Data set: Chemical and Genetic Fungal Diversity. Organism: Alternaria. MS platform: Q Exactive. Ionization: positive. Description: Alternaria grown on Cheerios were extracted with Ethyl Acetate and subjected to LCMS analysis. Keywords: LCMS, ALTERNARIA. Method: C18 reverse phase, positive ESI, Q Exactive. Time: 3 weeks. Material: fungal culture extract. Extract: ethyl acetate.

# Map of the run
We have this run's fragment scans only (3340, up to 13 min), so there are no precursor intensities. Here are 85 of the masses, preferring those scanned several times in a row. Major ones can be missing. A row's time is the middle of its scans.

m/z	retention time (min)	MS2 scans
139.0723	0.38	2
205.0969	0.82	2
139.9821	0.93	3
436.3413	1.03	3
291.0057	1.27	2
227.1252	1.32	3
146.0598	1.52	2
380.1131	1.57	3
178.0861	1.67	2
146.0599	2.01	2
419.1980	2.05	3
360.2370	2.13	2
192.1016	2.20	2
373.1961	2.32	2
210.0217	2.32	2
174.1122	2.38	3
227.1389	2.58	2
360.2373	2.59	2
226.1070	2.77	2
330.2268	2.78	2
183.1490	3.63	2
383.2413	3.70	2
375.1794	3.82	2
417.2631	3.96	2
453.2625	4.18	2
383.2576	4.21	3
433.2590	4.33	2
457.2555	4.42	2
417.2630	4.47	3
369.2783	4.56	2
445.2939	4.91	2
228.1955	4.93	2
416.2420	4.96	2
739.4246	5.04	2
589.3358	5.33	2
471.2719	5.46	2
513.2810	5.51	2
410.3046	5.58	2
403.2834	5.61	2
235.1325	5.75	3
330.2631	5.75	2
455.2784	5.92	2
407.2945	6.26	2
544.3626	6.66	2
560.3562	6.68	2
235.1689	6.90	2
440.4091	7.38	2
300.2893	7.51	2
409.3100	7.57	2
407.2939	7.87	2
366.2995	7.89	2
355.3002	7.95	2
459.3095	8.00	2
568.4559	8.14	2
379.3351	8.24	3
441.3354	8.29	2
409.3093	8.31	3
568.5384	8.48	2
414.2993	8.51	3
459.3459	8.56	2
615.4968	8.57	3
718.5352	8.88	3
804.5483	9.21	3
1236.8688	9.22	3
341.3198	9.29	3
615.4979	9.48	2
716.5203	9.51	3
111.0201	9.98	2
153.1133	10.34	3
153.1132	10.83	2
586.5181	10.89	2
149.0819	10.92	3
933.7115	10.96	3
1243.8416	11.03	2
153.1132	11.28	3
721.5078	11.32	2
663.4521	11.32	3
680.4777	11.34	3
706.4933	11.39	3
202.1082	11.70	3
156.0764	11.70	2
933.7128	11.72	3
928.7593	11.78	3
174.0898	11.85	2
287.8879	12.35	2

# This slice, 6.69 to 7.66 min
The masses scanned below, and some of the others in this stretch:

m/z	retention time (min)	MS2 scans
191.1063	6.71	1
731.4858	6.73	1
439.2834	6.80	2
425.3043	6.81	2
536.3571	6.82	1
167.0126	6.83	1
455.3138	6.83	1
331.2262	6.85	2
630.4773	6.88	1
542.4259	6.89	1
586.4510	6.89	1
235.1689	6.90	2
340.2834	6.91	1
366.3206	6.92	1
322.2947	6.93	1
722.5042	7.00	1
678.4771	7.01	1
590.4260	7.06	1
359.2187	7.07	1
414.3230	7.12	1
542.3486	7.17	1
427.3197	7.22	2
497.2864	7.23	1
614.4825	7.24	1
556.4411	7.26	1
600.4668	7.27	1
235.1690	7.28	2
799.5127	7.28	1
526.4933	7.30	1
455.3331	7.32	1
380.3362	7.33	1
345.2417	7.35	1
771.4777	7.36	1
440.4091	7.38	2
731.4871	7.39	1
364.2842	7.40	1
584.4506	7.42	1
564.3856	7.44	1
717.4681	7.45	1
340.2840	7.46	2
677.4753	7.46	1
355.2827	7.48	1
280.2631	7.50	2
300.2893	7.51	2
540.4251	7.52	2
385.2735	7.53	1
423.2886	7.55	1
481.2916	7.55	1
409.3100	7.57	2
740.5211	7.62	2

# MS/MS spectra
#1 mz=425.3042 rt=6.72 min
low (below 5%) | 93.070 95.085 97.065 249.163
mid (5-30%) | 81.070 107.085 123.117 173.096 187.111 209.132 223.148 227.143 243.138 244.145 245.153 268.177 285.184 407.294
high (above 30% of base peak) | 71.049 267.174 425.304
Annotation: The ion is C28H41O3+. Estimated probability 0.93.
Peak formulas, by exact mass:
m/z 425.304 precursor
m/z 407.294 C28H39O2+ loss of H2O
m/z 285.184 C19H25O2+
m/z 267.174 C19H23O+
m/z 249.163 C19H21+
m/z 245.153 C16H21O2+
m/z 244.145 C16H20O2+•
m/z 243.138 C16H19O2+
m/z 227.143 C16H19O+
m/z 223.148 C17H19+
m/z 209.132 C16H17+
m/z 187.111 C13H15O+
m/z 173.096 C12H13O+
m/z 123.117 C9H15+
m/z 107.085 C8H11+
m/z 97.065 C6H9O+
m/z 95.085 C7H11+
m/z 93.070 C7H9+
m/z 81.070 C6H9+
m/z 71.049 C4H7O+

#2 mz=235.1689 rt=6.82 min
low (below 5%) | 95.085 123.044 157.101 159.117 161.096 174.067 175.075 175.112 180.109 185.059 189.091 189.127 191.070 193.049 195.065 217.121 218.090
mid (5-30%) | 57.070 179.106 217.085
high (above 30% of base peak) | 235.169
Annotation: Likely formula C15H22O2 ([M+H]+, ion C15H23O2+). Estimated probability 0.97.
Possible structures for C15H22O2 [M+H]+ (probability):
3,5-Ditert-butyl-4-hydroxybenzaldehyde, CC(C)(C)c1cc(C=O)cc(C(C)(C)C)c1O (0.39)
3,5-Di-tert-butylsalicylaldehyde, CC(C)(C)c1cc(C=O)c(O)c(C(C)(C)C)c1 (0.19)
3,5-Di-tert-butylbenzoic acid, CC(C)(C)c1cc(C(=O)O)cc(C(C)(C)C)c1 (0.04)
something else (0.38)
Peak formulas, by exact mass:
m/z 235.169 precursor
m/z 189.127 C13H17O+ loss of C2H6O
m/z 179.106 C11H15O2+ loss of C4H8
m/z 175.112 C12H15O+ loss of C3H8O
m/z 161.096 C11H13O+ loss of C4H10O
m/z 159.117 C12H15+ loss of C3H8O2
m/z 157.101 C12H13+
m/z 123.044 C7H7O2+
m/z 95.085 C7H11+
m/z 57.070 C4H9+

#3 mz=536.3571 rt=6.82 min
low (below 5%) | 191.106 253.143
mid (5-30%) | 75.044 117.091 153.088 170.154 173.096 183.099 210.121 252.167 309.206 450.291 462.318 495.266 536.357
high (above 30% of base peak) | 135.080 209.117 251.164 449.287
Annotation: Likely formula C30H46O7 ([M+NH4]+, ion C30H50NO7+). Estimated probability 0.94. Likely class: Benzene and substituted derivatives.
Peak formulas, by exact mass:
m/z 536.357 precursor
m/z 309.206 C18H29O4+
m/z 253.143 C14H21O4+
m/z 251.164 C15H23O3+
m/z 209.117 C12H17O3+
m/z 191.106 C12H15O2+
m/z 173.096 C12H13O+
m/z 170.154 C10H20NO+
m/z 135.080 C9H11O+
m/z 117.091 C6H13O2+
m/z 75.044 C3H7O2+

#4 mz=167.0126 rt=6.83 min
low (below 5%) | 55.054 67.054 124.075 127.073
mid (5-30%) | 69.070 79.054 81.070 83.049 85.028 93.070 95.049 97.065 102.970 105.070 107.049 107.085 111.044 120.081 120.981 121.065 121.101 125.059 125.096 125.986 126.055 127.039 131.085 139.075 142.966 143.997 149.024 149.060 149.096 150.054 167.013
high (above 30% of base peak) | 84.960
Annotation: Reads as calcium adduct ion (CaC5H7N2O2+). Estimated probability 0.54.

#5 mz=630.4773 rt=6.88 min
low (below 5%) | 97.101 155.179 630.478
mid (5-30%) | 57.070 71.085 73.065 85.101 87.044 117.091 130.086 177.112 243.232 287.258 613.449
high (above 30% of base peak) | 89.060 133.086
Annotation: The ion is C31H68NO11+. Estimated probability 1.00.
Peak formulas, by exact mass:
m/z 630.478 precursor
m/z 287.258 C17H35O3+
m/z 243.232 C15H31O2+
m/z 177.112 C8H17O4+
m/z 155.179 C11H23+
m/z 133.086 C6H13O3+
m/z 117.091 C6H13O2+
m/z 97.101 C7H13+
m/z 89.060 C4H9O2+
m/z 87.044 C4H7O2+
m/z 85.101 C6H13+
m/z 73.065 C4H9O+
m/z 71.085 C5H11+
m/z 57.070 C4H9+

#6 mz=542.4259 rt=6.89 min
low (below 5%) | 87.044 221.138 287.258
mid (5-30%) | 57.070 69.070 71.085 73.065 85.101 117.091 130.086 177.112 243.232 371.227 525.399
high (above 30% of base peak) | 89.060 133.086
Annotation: The ion is C27H60NO9+. Estimated probability 1.00.
Peak formulas, by exact mass:
m/z 525.399 C27H57O9+ loss of NH3
m/z 371.227 C16H35O9+
m/z 287.258 C17H35O3+
m/z 243.232 C15H31O2+
m/z 221.138 C10H21O5+
m/z 177.112 C8H17O4+
m/z 133.086 C6H13O3+
m/z 117.091 C6H13O2+
m/z 89.060 C4H9O2+
m/z 87.044 C4H7O2+
m/z 85.101 C6H13+
m/z 73.065 C4H9O+
m/z 71.085 C5H11+
m/z 69.070 C5H9+
m/z 57.070 C4H9+

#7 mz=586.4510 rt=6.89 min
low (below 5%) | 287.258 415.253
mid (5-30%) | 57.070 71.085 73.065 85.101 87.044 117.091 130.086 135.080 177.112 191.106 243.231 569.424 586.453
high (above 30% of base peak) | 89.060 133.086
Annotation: The ion is C29H64NO10+. Estimated probability 1.00. Likely class: Organooxygen compounds.
Peak formulas, by exact mass:
m/z 586.453 precursor
m/z 569.424 C29H61O10+ loss of NH3
m/z 415.253 C18H39O10+
m/z 287.258 C17H35O3+
m/z 243.231 C15H31O2+
m/z 191.106 C12H15O2+
m/z 177.112 C8H17O4+
m/z 135.080 C9H11O+
m/z 133.086 C6H13O3+
m/z 117.091 C6H13O2+
m/z 89.060 C4H9O2+
m/z 87.044 C4H7O2+
m/z 85.101 C6H13+
m/z 73.065 C4H9O+
m/z 71.085 C5H11+
m/z 57.070 C4H9+

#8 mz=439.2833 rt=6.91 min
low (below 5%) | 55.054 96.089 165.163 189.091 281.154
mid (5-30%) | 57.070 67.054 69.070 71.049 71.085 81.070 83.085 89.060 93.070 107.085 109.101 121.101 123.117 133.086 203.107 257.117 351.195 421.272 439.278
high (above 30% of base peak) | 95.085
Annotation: The ion is C28H39O4+. Estimated probability 1.00.
Peak formulas, by exact mass:
m/z 421.272 C28H37O3+ loss of H2O
m/z 351.195 C23H27O3+ loss of C5H12O
m/z 281.154 C19H21O2+
m/z 257.117 C16H17O3+
m/z 203.107 C13H15O2+
m/z 189.091 C12H13O2+
m/z 165.163 C12H21+
m/z 123.117 C9H15+
m/z 109.101 C8H13+
m/z 107.085 C8H11+
m/z 95.085 C7H11+
m/z 93.070 C7H9+
m/z 83.085 C6H11+
m/z 81.070 C6H9+
m/z 71.085 C5H11+
m/z 71.049 C4H7O+
m/z 69.070 C5H9+
m/z 67.054 C5H7+
m/z 57.070 C4H9+
m/z 55.054 C4H7+

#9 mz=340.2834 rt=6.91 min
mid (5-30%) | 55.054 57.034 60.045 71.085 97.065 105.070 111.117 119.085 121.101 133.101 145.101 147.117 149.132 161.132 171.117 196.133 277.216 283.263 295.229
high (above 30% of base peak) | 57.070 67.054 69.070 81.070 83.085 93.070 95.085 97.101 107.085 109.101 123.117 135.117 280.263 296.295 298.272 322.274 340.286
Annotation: The ion is C20H38NO3+. Estimated probability 1.00.
Peak formulas, by exact mass:
m/z 340.286 precursor
m/z 322.274 C20H36NO2+ loss of H2O
m/z 296.295 C19H38NO+ loss of CO2
m/z 283.263 C18H35O2+ loss of C2H3NO
m/z 280.263 C18H34NO+ loss of C2H4O2
m/z 277.216 C18H29O2+
m/z 196.133 C11H18NO2+
m/z 171.117 C13H15+
m/z 161.132 C12H17+
m/z 149.132 C11H17+
m/z 147.117 C11H15+
m/z 145.101 C11H13+
m/z 135.117 C10H15+
m/z 133.101 C10H13+
m/z 123.117 C9H15+
m/z 119.085 C9H11+
m/z 111.117 C8H15+
m/z 109.101 C8H13+
m/z 107.085 C8H11+
m/z 105.070 C8H9+
m/z 97.101 C7H13+
m/z 97.065 C6H9O+
m/z 95.085 C7H11+
m/z 93.070 C7H9+
m/z 83.085 C6H11+
m/z 81.070 C6H9+
m/z 71.085 C5H11+
m/z 69.070 C5H9+
m/z 67.054 C5H7+
m/z 60.045 C2H6NO+
m/z 57.070 C4H9+
m/z 57.034 C3H5O+
m/z 55.054 C4H7+

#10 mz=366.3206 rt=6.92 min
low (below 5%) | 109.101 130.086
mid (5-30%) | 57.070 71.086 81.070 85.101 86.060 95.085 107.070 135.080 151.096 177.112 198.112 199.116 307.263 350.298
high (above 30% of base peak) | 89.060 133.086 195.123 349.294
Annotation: Likely formula C19H40O5 ([M+NH4]+, ion C19H44NO5+). Estimated probability 0.97. Likely class: Organooxygen compounds.
Possible structures for C19H40O5 [M+NH4]+ (probability):
2-[2-[2-(2-undecoxyethoxy)ethoxy]ethoxy]ethanol, CCCCCCCCCCCOCCOCCOCCOCCO (0.50)
2-[2-[2-[2-(9-methyldecoxy)ethoxy]ethoxy]ethoxy]ethanol, CC(C)CCCCCCCCOCCOCCOCCOCCO (0.04)
something else (0.46)
Peak formulas, by exact mass:
m/z 349.294 C19H41O5+ loss of NH3
m/z 195.123 C8H19O5+
m/z 151.096 C6H15O4+
m/z 135.080 C9H11O+
m/z 109.101 C8H13+
m/z 107.070 C4H11O3+
m/z 95.085 C7H11+
m/z 85.101 C6H13+
m/z 81.070 C6H9+
m/z 71.086 C5H11+
m/z 57.070 C4H9+

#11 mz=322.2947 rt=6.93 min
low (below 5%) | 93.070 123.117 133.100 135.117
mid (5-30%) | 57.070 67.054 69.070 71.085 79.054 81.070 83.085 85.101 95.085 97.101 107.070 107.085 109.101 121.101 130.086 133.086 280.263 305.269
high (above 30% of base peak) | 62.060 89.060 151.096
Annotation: The ion is C17H40NO4+. Estimated probability 0.99.
Peak formulas, by exact mass:
m/z 305.269 C17H37O4+ loss of NH3
m/z 151.096 C6H15O4+
m/z 135.117 C10H15+
m/z 133.100 C10H13+
m/z 123.117 C9H15+
m/z 109.101 C8H13+
m/z 107.085 C8H11+
m/z 107.070 C4H11O3+
m/z 97.101 C7H13+
m/z 95.085 C7H11+
m/z 93.070 C7H9+
m/z 85.101 C6H13+
m/z 83.085 C6H11+
m/z 81.070 C6H9+
m/z 79.054 C6H7+
m/z 71.085 C5H11+
m/z 69.070 C5H9+
m/z 67.054 C5H7+
m/z 57.070 C4H9+

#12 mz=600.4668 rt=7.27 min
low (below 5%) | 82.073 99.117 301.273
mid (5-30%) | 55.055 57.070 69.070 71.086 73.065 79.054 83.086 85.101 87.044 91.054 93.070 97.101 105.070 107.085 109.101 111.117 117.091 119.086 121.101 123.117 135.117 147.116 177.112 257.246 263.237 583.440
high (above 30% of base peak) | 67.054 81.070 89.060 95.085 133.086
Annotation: [M+NH4]+ of C30H62O10; a weak lead is Polidocanol, CCCCCCCCCCCCOCCOCCOCCOCCOCCOCCOCCOCCOCCO or something close to it. Estimated probability 0.53.
Peak formulas, by exact mass:
m/z 583.440 C30H63O10+ loss of NH3
m/z 301.273 C18H37O3+
m/z 263.237 C18H31O+
m/z 257.246 C16H33O2+
m/z 177.112 C8H17O4+
m/z 147.116 C11H15+
m/z 135.117 C10H15+
m/z 133.086 C6H13O3+
m/z 123.117 C9H15+
m/z 119.086 C9H11+
m/z 117.091 C6H13O2+
m/z 111.117 C8H15+
m/z 109.101 C8H13+
m/z 107.085 C8H11+
m/z 105.070 C8H9+
m/z 99.117 C7H15+
m/z 97.101 C7H13+
m/z 95.085 C7H11+
m/z 93.070 C7H9+
m/z 91.054 C7H7+
m/z 89.060 C4H9O2+
m/z 87.044 C4H7O2+
m/z 85.101 C6H13+
m/z 83.086 C6H11+
m/z 81.070 C6H9+
m/z 79.054 C6H7+
m/z 73.065 C4H9O+
m/z 71.086 C5H11+
m/z 69.070 C5H9+
m/z 67.054 C5H7+
m/z 57.070 C4H9+
m/z 55.055 C4H7+

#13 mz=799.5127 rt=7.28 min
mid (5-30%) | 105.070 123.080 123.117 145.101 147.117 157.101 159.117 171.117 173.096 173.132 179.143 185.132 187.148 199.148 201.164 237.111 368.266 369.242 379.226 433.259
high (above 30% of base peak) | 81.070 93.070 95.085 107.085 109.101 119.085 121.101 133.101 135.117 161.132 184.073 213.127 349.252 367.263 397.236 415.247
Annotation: Low-mass fragments fit 173.132 C13H17+, 171.117 C13H15+, 161.132 C12H17+, 159.117 C12H15+, 157.101 C12H13+, 147.117 C11H15+, 145.101 C11H13+, 135.117 C10H15+, 133.101 C10H13+, 123.117 C9H15+, 123.080 C8H11O+, 119.085 C9H11+, 109.101 C8H13+, 107.085 C8H11+, 105.070 C8H9+, 95.085 C7H11+, 93.070 C7H9+, 81.070 C6H9+.

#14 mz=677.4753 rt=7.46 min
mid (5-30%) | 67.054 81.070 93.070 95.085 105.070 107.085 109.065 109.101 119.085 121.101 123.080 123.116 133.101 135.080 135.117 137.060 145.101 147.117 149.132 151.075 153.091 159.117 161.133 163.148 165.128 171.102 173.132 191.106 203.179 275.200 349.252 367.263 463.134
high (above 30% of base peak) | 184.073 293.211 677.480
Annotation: Tentative formulas, best first: C43H65O6+ 0.53; C36H70O9P+ 0.24. The first would be C43H64O6 as [M+H]+. Under C43H65O6+: assigned ions: 367.263 C25H35O2+, 349.252 C25H33O+, 293.211 C18H29O3+, 275.200 C18H27O2+, 203.179 C15H23+, 191.106 C12H15O2+, 173.132 C13H17+, 171.102 C9H15O3+, 165.128 C11H17O+, 163.148 C12H19+, 161.133 C12H17+, 159.117 C12H15+, 153.091 C9H13O2+, 151.075 C9H11O2+, 149.132 C11H17+, 147.117 C11H15+, 145.101 C11H13+, 137.060 C8H9O2+, 135.117 C10H15+, 135.080 C9H11O+, 133.101 C10H13+, 123.116 C9H15+, 123.080 C8H11O+, 119.085 C9H11+, 109.101 C8H13+, 109.065 C7H9O+, 107.085 C8H11+, 105.070 C8H9+, 95.085 C7H11+, 93.070 C7H9+, 81.070 C6H9+, 67.054 C5H7+.

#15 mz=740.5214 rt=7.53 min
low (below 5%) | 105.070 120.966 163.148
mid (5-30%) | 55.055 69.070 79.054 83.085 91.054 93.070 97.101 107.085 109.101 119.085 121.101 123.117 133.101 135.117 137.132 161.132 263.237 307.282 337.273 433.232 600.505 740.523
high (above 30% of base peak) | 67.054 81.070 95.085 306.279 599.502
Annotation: PE 36:4, C41H74NO8P, [M+H]+; phosphatidylethanolamine by its class-specific fragments. Only the total of carbons and double bonds is known.
Peak formulas, by exact mass:
m/z 740.523 precursor
m/z 599.502 C39H67O4+
m/z 337.273 C21H37O3+
m/z 306.279 C20H36NO+
m/z 263.237 C18H31O+
m/z 163.148 C12H19+
m/z 161.132 C12H17+
m/z 137.132 C10H17+
m/z 135.117 C10H15+
m/z 133.101 C10H13+
m/z 123.117 C9H15+
m/z 119.085 C9H11+
m/z 109.101 C8H13+
m/z 107.085 C8H11+
m/z 105.070 C8H9+
m/z 97.101 C7H13+
m/z 95.085 C7H11+
m/z 93.070 C7H9+
m/z 91.054 C7H7+
m/z 83.085 C6H11+
m/z 81.070 C6H9+
m/z 79.054 C6H7+
m/z 69.070 C5H9+
m/z 67.054 C5H7+
m/z 55.055 C4H7+

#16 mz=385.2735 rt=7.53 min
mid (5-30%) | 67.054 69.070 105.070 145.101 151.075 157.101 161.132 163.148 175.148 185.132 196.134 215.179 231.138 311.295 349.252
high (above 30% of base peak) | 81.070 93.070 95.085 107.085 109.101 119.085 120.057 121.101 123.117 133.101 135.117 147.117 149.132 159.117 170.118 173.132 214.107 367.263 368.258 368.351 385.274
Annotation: The ion is C25H37O3+. Estimated probability 1.00. Likely class: Prenol lipids.
Peak formulas, by exact mass:
m/z 385.274 precursor
m/z 367.263 C25H35O2+ loss of H2O
m/z 349.252 C25H33O+ loss of 2 H2O
m/z 231.138 C15H19O2+
m/z 215.179 C16H23+
m/z 185.132 C14H17+
m/z 175.148 C13H19+
m/z 173.132 C13H17+
m/z 163.148 C12H19+
m/z 161.132 C12H17+
m/z 159.117 C12H15+
m/z 157.101 C12H13+
m/z 151.075 C9H11O2+
m/z 149.132 C11H17+
m/z 147.117 C11H15+
m/z 145.101 C11H13+
m/z 135.117 C10H15+
m/z 133.101 C10H13+
m/z 123.117 C9H15+
m/z 120.057 C8H8O+•
m/z 119.085 C9H11+
m/z 109.101 C8H13+
m/z 107.085 C8H11+
m/z 105.070 C8H9+
m/z 95.085 C7H11+
m/z 93.070 C7H9+
m/z 81.070 C6H9+
m/z 69.070 C5H9+
m/z 67.054 C5H7+

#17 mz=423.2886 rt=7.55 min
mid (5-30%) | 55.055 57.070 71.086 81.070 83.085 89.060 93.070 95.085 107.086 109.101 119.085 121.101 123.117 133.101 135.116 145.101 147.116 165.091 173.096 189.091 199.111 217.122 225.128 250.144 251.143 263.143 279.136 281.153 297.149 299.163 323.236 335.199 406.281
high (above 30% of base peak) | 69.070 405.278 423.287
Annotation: The ion is C28H39O3+. Estimated probability 1.00.
Peak formulas, by exact mass:
m/z 423.287 precursor
m/z 405.278 C28H37O2+ loss of H2O
m/z 335.199 C23H27O2+ loss of C5H12O
m/z 323.236 C23H31O+
m/z 299.163 C19H23O3+
m/z 297.149 C19H21O3+
m/z 281.153 C19H21O2+
m/z 263.143 C19H19O+
m/z 251.143 C18H19O+
m/z 225.128 C16H17O+
m/z 217.122 C14H17O2+
m/z 199.111 C14H15O+
m/z 189.091 C12H13O2+
m/z 173.096 C12H13O+
m/z 165.091 C10H13O2+
m/z 147.116 C11H15+
m/z 145.101 C11H13+
m/z 135.116 C10H15+
m/z 133.101 C10H13+
m/z 123.117 C9H15+
m/z 119.085 C9H11+
m/z 109.101 C8H13+
m/z 107.086 C8H11+
m/z 95.085 C7H11+
m/z 93.070 C7H9+
m/z 83.085 C6H11+
m/z 81.070 C6H9+
m/z 71.086 C5H11+
m/z 69.070 C5H9+
m/z 57.070 C4H9+
m/z 55.055 C4H7+

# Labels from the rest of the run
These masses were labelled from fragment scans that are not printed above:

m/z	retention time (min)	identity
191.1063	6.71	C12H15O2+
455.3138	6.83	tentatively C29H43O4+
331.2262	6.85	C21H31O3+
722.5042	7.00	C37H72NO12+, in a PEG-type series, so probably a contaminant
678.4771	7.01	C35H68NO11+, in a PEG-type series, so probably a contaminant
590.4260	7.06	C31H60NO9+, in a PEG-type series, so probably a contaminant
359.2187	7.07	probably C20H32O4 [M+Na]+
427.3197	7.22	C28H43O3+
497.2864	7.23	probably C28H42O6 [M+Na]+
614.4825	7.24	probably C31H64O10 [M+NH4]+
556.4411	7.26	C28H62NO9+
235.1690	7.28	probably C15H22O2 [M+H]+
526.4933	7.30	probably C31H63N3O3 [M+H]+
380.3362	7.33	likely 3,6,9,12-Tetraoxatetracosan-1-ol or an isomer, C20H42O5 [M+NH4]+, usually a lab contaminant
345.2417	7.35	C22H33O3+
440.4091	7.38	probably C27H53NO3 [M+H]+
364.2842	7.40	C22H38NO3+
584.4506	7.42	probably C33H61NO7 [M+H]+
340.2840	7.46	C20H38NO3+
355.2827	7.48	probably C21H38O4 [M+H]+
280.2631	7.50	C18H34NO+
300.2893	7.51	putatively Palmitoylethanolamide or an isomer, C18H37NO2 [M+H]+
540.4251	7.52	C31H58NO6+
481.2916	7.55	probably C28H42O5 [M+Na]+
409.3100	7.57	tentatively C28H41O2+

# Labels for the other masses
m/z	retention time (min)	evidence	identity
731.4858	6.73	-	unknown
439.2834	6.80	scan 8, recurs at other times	C28H39O4+ (perhaps background, or a peak's tail)
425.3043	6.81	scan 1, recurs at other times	C28H41O3+ (perhaps background, or a peak's tail)
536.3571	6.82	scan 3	probably C30H46O7 [M+NH4]+
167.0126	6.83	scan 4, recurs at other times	probably a calcium adduct ion (perhaps background, or a peak's tail)
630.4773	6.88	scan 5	C31H68NO11+
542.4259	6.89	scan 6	C27H60NO9+
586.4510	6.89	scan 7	C29H64NO10+
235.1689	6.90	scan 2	probably C15H22O2 [M+H]+
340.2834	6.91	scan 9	C20H38NO3+
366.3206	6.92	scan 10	probably C19H40O5 [M+NH4]+
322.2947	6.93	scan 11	C17H40NO4+
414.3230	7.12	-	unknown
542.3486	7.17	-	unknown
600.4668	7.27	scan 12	tentatively Polidocanol or an isomer, C30H62O10 [M+NH4]+, usually a lab contaminant
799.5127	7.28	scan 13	unknown
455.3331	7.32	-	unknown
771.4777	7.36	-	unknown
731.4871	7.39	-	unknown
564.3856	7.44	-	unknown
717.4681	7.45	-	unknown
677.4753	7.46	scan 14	unknown
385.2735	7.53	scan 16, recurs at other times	C25H37O3+ (perhaps background, or a peak's tail)
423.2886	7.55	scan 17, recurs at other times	C28H39O3+ (perhaps background, or a peak's tail)
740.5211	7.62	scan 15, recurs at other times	PE 36:4, C41H74NO8P [M+H]+ (perhaps background, or a peak's tail)